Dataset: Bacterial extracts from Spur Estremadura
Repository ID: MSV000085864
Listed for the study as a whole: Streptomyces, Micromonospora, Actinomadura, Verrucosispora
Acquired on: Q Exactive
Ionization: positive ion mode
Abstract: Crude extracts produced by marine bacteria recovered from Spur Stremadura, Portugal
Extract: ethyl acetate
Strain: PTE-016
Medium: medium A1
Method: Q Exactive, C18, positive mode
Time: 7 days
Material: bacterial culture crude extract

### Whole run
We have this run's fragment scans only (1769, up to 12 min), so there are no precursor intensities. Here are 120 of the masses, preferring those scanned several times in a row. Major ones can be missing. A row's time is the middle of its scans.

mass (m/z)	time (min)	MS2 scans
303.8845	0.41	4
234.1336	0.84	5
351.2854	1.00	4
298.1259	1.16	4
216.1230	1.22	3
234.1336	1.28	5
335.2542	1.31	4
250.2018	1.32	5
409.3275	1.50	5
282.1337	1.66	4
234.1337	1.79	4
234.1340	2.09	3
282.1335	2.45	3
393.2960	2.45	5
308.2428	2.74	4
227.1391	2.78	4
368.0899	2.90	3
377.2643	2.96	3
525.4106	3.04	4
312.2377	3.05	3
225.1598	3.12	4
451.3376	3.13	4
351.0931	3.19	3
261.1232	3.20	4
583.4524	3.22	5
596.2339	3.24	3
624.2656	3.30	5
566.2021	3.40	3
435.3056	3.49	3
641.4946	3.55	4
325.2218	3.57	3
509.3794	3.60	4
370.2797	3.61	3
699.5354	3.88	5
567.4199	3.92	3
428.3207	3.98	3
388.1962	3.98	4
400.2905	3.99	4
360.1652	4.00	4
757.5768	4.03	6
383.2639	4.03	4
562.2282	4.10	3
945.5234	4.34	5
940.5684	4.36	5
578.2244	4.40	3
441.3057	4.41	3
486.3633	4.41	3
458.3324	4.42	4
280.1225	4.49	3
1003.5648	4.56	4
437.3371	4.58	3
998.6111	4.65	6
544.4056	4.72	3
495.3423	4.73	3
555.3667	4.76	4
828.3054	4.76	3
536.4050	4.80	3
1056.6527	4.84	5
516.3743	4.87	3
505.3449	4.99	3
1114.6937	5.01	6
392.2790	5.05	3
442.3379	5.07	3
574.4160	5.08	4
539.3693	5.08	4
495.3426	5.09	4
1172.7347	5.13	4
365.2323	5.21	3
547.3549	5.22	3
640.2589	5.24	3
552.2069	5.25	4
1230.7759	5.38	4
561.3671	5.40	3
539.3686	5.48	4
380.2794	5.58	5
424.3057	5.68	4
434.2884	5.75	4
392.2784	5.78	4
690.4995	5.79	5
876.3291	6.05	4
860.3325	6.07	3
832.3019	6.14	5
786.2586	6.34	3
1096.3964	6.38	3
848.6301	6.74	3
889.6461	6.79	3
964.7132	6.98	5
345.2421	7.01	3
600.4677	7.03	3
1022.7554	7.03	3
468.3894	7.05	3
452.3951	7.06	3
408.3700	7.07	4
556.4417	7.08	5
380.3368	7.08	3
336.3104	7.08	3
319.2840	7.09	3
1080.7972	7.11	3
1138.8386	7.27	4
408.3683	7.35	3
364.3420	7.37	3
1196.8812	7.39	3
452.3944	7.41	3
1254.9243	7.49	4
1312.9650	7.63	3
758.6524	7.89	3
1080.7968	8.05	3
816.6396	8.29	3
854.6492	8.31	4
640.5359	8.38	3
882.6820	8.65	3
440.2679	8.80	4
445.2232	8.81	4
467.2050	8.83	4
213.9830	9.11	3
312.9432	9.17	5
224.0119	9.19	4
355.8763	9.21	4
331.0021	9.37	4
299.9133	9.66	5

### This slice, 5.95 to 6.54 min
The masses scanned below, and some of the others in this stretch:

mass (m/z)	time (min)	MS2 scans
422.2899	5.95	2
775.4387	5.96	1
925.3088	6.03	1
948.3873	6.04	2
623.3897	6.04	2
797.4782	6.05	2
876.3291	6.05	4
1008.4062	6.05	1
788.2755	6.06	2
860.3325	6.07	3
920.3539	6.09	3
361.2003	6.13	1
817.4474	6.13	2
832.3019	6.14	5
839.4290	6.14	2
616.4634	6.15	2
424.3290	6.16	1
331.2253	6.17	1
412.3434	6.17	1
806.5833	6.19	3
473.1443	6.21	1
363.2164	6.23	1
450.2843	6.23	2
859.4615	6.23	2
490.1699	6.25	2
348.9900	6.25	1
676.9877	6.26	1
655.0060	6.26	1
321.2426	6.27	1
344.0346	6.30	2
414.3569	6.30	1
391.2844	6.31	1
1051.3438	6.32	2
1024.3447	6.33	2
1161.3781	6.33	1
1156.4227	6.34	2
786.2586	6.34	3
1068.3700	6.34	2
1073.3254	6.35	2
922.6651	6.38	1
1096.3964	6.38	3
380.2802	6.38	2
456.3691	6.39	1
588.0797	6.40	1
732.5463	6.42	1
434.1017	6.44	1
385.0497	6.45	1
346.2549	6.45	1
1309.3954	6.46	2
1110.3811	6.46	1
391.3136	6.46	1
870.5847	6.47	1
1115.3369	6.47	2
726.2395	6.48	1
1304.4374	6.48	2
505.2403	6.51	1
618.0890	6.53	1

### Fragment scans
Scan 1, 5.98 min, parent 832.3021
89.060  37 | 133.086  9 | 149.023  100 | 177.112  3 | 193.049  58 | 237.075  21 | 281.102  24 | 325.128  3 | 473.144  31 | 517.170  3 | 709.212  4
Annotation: Assigned product ions: 473.144 C24H25O10+, 193.049 C10H9O4+, 149.023 C8H5O3+, 89.060 C4H9O2+. C40H50NO18+; most likely C40H46O18 as [M+NH4]+. No structure assigned.
Candidates for C40H46O18 [M+NH4]+, with the chance of each: O=C(OCCOCCO)c1ccc(C(=O)OCCOCCOC(=O)c2ccc(C(=O)OCCOCCOC(=O)c3ccc(C(=O)OCCOCCO)cc3)cc2)cc1 10%; O=C(OCCOCCO)c1ccccc1C(=O)OCCOCCOC(=O)c1ccccc1C(=O)OCCOCCOC(=O)c1ccccc1C(=O)OCCOCCO (in silico) 6%; O=C(OCCOCCOCCO)c1ccccc1C(=O)OCCOC(=O)c1ccccc1C(=O)OCCOC(=O)c1ccccc1C(=O)OCCOCCOCCO (in silico) 3%; not listed 81%

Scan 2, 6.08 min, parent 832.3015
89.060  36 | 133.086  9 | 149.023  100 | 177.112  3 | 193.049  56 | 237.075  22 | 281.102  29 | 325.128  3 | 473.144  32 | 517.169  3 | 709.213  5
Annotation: Fragment formulas: 473.144 C24H25O10+, 281.102 C14H17O6+, 237.075 C12H13O5+, 193.049 C10H9O4+, 149.023 C8H5O3+, 89.060 C4H9O2+. C40H50NO18+; most likely C40H46O18 as [M+NH4]+. No structure assigned.
Candidates for C40H46O18 [M+NH4]+, with the chance of each: O=C(OCCOCCO)c1ccc(C(=O)OCCOCCOC(=O)c2ccc(C(=O)OCCOCCOC(=O)c3ccc(C(=O)OCCOCCO)cc3)cc2)cc1 10%; O=C(OCCOCCO)c1ccccc1C(=O)OCCOCCOC(=O)c1ccccc1C(=O)OCCOCCOC(=O)c1ccccc1C(=O)OCCOCCO (in silico) 6%; O=C(OCCOCCOCCO)c1ccccc1C(=O)OCCOC(=O)c1ccccc1C(=O)OCCOC(=O)c1ccccc1C(=O)OCCOCCOCCO (in silico) 3%; not listed 81%

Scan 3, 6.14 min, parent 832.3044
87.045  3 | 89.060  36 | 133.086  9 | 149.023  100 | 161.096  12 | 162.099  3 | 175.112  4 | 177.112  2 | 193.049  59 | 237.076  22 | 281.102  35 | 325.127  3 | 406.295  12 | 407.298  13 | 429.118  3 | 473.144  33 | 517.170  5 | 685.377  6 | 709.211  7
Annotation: Peaks explained: 193.049 C10H9O4+, 149.023 C8H5O3+. C40H50NO18+; most likely C40H46O18 as [M+NH4]+. No structure assigned.
Candidates for C40H46O18 [M+NH4]+, with the chance of each: O=C(OCCOCCO)c1ccc(C(=O)OCCOCCOC(=O)c2ccc(C(=O)OCCOCCOC(=O)c3ccc(C(=O)OCCOCCO)cc3)cc2)cc1 10%; O=C(OCCOCCO)c1ccccc1C(=O)OCCOCCOC(=O)c1ccccc1C(=O)OCCOCCOC(=O)c1ccccc1C(=O)OCCOCCO (in silico) 6%; O=C(OCCOCCOCCO)c1ccccc1C(=O)OCCOC(=O)c1ccccc1C(=O)OCCOC(=O)c1ccccc1C(=O)OCCOCCOCCO (in silico) 3%; not listed 81%

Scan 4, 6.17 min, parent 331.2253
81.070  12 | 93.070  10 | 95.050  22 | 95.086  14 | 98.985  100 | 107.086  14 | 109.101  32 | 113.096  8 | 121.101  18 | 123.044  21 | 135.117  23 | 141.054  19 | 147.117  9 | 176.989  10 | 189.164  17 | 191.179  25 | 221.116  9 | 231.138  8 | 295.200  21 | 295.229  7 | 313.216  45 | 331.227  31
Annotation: Losses from the precursor: H2O to 313.216. Ion formula C21H31O3+; adduct and structure open.

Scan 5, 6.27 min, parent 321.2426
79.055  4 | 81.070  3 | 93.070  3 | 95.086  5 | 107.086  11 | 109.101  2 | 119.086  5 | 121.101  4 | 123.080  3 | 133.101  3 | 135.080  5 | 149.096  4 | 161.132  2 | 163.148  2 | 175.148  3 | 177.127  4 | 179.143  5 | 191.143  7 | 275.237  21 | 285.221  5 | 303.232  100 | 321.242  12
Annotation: Losses from the precursor: H2O to 303.232, CH2O2 to 275.237. [M+H]+ of C20H32O3; a weak lead is 12,15-Epoxy-13,14-dimethyloctadeca-12,14,16-trienoic acid, CC=Cc1oc(CCCCCCCCCCC(=O)O)c(C)c1C or something close to it.

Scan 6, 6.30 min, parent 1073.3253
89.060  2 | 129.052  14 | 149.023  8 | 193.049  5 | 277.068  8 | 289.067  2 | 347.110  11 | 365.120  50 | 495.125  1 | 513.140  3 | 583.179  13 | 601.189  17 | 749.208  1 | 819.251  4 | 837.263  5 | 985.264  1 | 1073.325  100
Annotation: Likely Cochphthester G, O=C(OCCOCCO)c1ccccc1C(=O)OCCOCCOC(=O)c1ccccc1C(=O)OCCOCCOC(=O)c1ccccc1C(=O)OCCOCCOC(=O)c1ccccc1C(=O)OCCOCCO (C52H58O23, [M+Na]+). Class: Benzene and substituted derivatives.
Candidates for C52H58O23 [M+Na]+, with the chance of each: Cochphthester G, O=C(OCCOCCO)c1ccccc1C(=O)OCCOCCOC(=O)c1ccccc1C(=O)OCCOCCOC(=O)c1ccccc1C(=O)OCCOCCOC(=O)c1ccccc1C(=O)OCCOCCO 74%; not listed 26%

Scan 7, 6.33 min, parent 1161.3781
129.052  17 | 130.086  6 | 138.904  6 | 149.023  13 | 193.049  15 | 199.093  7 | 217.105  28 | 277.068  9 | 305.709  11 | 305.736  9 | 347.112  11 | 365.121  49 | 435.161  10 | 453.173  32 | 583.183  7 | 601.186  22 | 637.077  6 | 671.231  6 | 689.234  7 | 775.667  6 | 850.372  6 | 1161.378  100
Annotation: C56H66NaO25+; most likely C56H66O25 as [M+Na]+. No structure assigned. This ion alone may not settle the call.

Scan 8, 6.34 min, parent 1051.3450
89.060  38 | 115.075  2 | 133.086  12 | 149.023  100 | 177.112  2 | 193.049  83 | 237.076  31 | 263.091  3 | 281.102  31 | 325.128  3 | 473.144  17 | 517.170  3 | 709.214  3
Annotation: Appears at about the same time as scan 6, and together they fit one molecule, C52H58O23, as [M+Na]+ there and [M+H]+ here. The ion is then C52H59O23+.
Candidates for C52H58O23 [M+H]+, with the chance of each: Cochphthester G, O=C(OCCOCCO)c1ccccc1C(=O)OCCOCCOC(=O)c1ccccc1C(=O)OCCOCCOC(=O)c1ccccc1C(=O)OCCOCCOC(=O)c1ccccc1C(=O)OCCOCCO 16%; O=C(OCCO)c1ccccc1C(=O)OCCOCCOC(=O)c1ccccc1C(=O)OCCOCCOC(=O)c1ccccc1C(=O)OCCOCCOC(=O)c1ccccc1C(=O)OCCOCCOCCO (in silico) 6%; O=C(O)c1ccccc1C(=O)OCCOCCOCCOCCOC(=O)c1ccccc1C(=O)OCCOCCOC(=O)c1ccccc1C(=O)OCCOCCOCCOCCOC(=O)c1ccccc1C(=O)O (in silico) 3%; not listed 75%

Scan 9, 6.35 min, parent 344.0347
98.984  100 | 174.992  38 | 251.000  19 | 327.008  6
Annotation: C9H22Cl3NO4P+; most likely C9H18Cl3O4P as [M+NH4]+. No structure assigned.

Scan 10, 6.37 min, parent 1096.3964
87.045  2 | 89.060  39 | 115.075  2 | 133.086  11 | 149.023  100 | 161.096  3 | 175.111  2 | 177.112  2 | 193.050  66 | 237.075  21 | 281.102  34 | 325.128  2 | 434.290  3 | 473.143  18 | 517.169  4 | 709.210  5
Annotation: Low-mass fragments fit 133.086 C6H13O3+, 89.060 C4H9O2+. Often a marker: 89.060 (polyethylene glycol unit); isomers are possible. No confident formula. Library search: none.

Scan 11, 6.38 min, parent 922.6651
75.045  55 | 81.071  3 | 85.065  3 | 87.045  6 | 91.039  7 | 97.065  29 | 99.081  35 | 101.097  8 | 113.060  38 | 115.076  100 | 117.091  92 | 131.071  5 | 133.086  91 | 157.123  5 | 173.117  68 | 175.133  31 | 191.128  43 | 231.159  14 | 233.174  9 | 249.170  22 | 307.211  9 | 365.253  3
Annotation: Fragments: 133.086 C6H13O3+, 117.091 C6H13O2+, 115.076 C6H11O2+. Tentative composition C45H96NO17+.

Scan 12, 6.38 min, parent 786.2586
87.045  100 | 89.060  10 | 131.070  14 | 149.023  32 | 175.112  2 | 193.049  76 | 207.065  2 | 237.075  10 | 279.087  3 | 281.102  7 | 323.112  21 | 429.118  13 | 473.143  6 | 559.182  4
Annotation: Assigned product ions: 429.118 C22H21O9+, 323.112 C16H19O7+, 193.049 C10H9O4+, 149.023 C8H5O3+, 131.070 C6H11O3+, 87.045 C4H7O2+. Tentative composition C38H44NO17+.
Candidates for C38H40O17 [M+NH4]+, with the chance of each: CC(=O)OCCOCCOC(=O)c1ccccc1C(=O)OCCOCCOC(=O)c1ccccc1C(=O)OCCOCCOC(=O)c1ccccc1C(=O)O (in silico) 16%; not listed 84%

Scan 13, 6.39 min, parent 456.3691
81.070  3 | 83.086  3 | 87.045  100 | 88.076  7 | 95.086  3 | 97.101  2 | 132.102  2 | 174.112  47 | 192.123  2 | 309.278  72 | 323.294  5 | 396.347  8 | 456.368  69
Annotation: C26H50NO5+; most likely C26H49NO5 as [M+H]+. No structure assigned.
Candidates for C26H49NO5 [M+H]+, with the chance of each: CCCCCCCCC=CCCCCCCCC(=O)OCCN(CCO)CCOC(C)=O (in silico) 22%; not listed 78%

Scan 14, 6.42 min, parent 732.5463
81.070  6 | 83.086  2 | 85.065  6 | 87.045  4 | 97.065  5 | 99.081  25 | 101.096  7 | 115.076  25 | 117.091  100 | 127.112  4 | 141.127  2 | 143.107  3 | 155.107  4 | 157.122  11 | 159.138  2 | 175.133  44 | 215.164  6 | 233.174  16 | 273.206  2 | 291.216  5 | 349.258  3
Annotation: Likely PPG (12), CC(O)COC(C)COC(C)COC(C)COC(C)COC(C)COC(C)COC(C)COC(C)COC(C)COC(C)COC(C)CO (C36H74O13, [M+NH4]+). Class: Organooxygen compounds.
Candidates for C36H74O13 [M+NH4]+, with the chance of each: PPG (12), CC(O)COC(C)COC(C)COC(C)COC(C)COC(C)COC(C)COC(C)COC(C)COC(C)COC(C)COC(C)CO 88%; not listed 12%

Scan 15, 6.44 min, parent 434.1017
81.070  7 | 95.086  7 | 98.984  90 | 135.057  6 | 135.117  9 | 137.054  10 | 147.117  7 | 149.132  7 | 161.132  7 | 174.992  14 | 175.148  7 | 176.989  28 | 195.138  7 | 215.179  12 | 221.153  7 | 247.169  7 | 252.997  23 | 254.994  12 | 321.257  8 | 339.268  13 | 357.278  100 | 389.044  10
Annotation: Losses from the precursor: C2H7N to 389.044. Low-mass fragments fit 161.132 C12H17+, 147.117 C11H15+, 135.117 C10H15+, 95.086 C7H11+, 81.070 C6H9+. No confident formula. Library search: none.

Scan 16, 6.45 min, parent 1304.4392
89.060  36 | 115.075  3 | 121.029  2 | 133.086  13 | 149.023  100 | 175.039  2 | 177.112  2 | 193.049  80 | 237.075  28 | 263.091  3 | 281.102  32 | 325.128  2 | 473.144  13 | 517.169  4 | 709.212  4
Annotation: Low-mass fragments fit 133.086 C6H13O3+, 89.060 C4H9O2+. Often a marker: 89.060 (polyethylene glycol unit); isomers are possible. No confident formula. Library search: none.

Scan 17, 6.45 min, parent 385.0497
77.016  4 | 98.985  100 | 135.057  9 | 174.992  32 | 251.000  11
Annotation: C12H25Cl3O5P+; most likely C12H24Cl3O5P as [M+H]+. No structure assigned.

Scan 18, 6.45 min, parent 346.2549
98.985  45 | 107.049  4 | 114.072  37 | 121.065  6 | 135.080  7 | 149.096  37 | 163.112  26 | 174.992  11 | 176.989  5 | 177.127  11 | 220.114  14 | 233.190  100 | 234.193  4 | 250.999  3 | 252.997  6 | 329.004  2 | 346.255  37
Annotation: Low-mass fragments fit 135.080 C9H11O+, 121.065 C8H9O+. No confident formula. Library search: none.

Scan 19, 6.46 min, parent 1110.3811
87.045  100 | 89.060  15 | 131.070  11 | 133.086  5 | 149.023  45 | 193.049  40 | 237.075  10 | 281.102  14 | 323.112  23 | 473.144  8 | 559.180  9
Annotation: Fragment formulas: 193.049 C10H9O4+, 149.023 C8H5O3+, 87.045 C4H7O2+. Tentative composition C54H64NO24+.
Candidates for C54H60O24 [M+NH4]+, with the chance of each: CC(=O)OCCOCCOC(=O)c1ccccc1C(=O)OCCOCCOC(=O)c1ccccc1C(=O)OCCOCCOC(=O)c1ccccc1C(=O)OCCOCCOC(=O)c1ccccc1C(=O)OCCOCCO (in silico) 16%; not listed 84%

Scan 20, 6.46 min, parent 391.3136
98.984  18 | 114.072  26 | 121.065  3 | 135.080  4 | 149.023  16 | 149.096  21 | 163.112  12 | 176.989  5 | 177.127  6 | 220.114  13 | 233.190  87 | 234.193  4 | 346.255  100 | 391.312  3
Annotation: Low-mass fragments fit 163.112 C11H15O+, 149.096 C10H13O+. No confident formula. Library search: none.

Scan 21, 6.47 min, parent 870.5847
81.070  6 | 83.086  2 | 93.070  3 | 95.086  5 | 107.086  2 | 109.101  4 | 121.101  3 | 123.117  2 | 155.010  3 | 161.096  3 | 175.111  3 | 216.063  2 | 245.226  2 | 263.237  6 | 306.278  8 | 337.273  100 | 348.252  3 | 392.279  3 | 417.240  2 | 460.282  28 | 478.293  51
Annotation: Low-mass fragments fit 95.086 C7H11+, 81.070 C6H9+. No confident formula. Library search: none.

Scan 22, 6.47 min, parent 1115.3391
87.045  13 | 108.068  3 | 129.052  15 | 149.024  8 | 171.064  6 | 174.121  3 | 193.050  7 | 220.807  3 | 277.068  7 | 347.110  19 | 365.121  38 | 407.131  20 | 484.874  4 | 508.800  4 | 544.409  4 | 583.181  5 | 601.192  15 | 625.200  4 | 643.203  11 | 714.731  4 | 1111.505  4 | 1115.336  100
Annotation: Fragments: 643.203 C32H35O14+, 407.131 C18H24NaO9+, 365.121 C16H22NaO8+, 347.110 C16H20NaO7+, 129.052 C4H10NaO3+, 87.045 C4H7O2+. C54H60NaO24+; most likely C54H60O24 as [M+Na]+. No structure assigned.
Candidates for C54H60O24 [M+Na]+, with the chance of each: CC(=O)OCCOCCOC(=O)c1ccccc1C(=O)OCCOCCOC(=O)c1ccccc1C(=O)OCCOCCOC(=O)c1ccccc1C(=O)OCCOCCOC(=O)c1ccccc1C(=O)OCCOCCO (in silico) 16%; not listed 84%

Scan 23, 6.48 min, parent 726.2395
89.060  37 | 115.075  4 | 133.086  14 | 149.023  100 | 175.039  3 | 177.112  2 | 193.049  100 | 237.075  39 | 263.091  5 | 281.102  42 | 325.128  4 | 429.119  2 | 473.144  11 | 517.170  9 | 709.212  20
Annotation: Losses from the precursor: NH3 to 709.212. Assigned ions: 281.102 C14H17O6+, 237.075 C12H13O5+, 193.049 C10H9O4+, 149.023 C8H5O3+. C36H40NO15+; most likely C36H36O15 as [M+NH4]+. No structure assigned. Class: Carboxylic acids and derivatives.
Candidates for C36H36O15 [M+NH4]+, with the chance of each: O=C1OCCOCCOC(=O)c2ccccc2C(=O)OCCOCCOC(=O)c2ccccc2C(=O)OCCOCCOC(=O)c2ccccc21 (in silico) 9%; O=C1OCCOCCOCCOC(=O)c2ccccc2C(=O)OCCOC(=O)c2ccccc2C(=O)OCCOCCOC(=O)c2ccccc21 (in silico) 4%; not listed 87%

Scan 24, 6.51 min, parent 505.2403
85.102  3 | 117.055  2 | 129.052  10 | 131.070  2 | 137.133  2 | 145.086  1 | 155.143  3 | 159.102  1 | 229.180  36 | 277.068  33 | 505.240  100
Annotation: Fragment formulas: 277.068 C12H14NaO6+, 229.180 C13H25O3+, 129.052 C4H10NaO3+, 85.102 C6H13+. C25H38NaO9+; most likely C25H38O9 as [M+Na]+. No structure assigned.
Candidates for C25H38O9 [M+Na]+, with the chance of each: CCCCCCCCCC(=O)OCC(O)COC(=O)c1ccccc1C(=O)OCCOCCO (in silico) 15%; not listed 85%

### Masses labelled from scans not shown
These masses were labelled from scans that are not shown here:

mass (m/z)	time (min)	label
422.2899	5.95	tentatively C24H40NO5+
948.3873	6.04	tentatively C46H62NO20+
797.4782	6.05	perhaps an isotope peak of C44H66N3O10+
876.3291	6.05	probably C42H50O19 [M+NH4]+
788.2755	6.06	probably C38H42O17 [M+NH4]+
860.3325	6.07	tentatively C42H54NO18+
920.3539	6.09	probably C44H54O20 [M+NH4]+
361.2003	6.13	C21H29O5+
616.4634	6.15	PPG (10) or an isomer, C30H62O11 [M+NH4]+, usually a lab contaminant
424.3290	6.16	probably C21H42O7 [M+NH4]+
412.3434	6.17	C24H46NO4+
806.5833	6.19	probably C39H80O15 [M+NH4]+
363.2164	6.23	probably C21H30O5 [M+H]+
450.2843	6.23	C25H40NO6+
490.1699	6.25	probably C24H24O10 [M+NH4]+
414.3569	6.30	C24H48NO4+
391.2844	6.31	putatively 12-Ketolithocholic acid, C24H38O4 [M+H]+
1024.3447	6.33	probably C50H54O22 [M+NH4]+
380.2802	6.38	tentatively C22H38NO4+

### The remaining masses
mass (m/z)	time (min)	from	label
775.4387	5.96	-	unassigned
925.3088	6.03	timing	probably [M+Na]+ of the molecule that gives 920.3539 (C44H54O20)
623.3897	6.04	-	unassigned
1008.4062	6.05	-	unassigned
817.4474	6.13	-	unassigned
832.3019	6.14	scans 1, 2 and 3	probably C40H46O18 [M+NH4]+
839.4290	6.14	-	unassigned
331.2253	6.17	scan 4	C21H31O3+
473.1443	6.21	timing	probably [M+H]+ of the molecule that gives 490.1699 (C24H24O10)
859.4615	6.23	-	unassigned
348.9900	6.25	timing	probably [M+Na]+ of the molecule that gives 344.0346 (C9H18Cl3O4P)
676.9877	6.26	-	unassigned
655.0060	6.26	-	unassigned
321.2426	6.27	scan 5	tentatively 12,15-Epoxy-13,14-dimethyloctadeca-12,14,16-trienoic acid or an isomer, C20H32O3 [M+H]+
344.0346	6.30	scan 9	probably C9H18Cl3O4P [M+NH4]+
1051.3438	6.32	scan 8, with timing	probably [M+H]+ of the molecule that gives 1073.3254 (likely Cochphthester G)
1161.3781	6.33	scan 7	probably C56H66O25 [M+Na]+
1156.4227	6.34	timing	probably [M+NH4]+ of the molecule that gives 1161.3781 (C56H66O25)
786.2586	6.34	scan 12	tentatively C38H44NO17+
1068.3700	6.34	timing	probably [M+NH4]+ of the molecule that gives 1073.3254 (likely Cochphthester G)
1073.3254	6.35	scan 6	likely Cochphthester G, C52H58O23 [M+Na]+
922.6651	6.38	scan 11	tentatively C45H96NO17+
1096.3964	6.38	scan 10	unassigned
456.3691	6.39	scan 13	probably C26H49NO5 [M+H]+
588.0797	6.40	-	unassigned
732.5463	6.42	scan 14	likely PPG (12), C36H74O13 [M+NH4]+, usually a lab contaminant
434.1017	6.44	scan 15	unassigned
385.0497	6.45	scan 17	probably C12H24Cl3O5P [M+H]+
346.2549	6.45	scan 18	unassigned
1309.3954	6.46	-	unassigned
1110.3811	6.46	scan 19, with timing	probably [M+NH4]+ of the molecule that gives 1115.3369 (C54H60O24)
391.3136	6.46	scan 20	unassigned
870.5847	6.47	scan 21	unassigned
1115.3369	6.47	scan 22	probably C54H60O24 [M+Na]+
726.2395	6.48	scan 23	probably C36H36O15 [M+NH4]+
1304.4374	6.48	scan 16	unassigned
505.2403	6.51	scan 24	probably C25H38O9 [M+Na]+
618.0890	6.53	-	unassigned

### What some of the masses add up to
- At 6.09 min, 2 masses probably come from one molecule, C44H54O20: 920.3539 [M+NH4]+ and 925.3088 [M+Na]+.
- At 6.25 min, 2 masses probably come from one molecule, C24H24O10: 490.1699 [M+NH4]+ and 473.1443 [M+H]+.
- At 6.30 min, 2 masses probably come from one molecule, C9H18Cl3O4P: 344.0346 [M+NH4]+ and 348.9900 [M+Na]+.
- At 6.33 min, 2 masses probably come from one molecule, C56H66O25: 1161.3781 [M+Na]+ and 1156.4227 [M+NH4]+.
- At 6.35 min, 3 masses probably come from one molecule, likely Cochphthester G (C52H58O23): 1073.3254 [M+Na]+, 1051.3438 [M+H]+ and 1068.3700 [M+NH4]+.
- At 6.47 min, 2 masses probably come from one molecule, C54H60O24: 1115.3369 [M+Na]+ and 1110.3811 [M+NH4]+.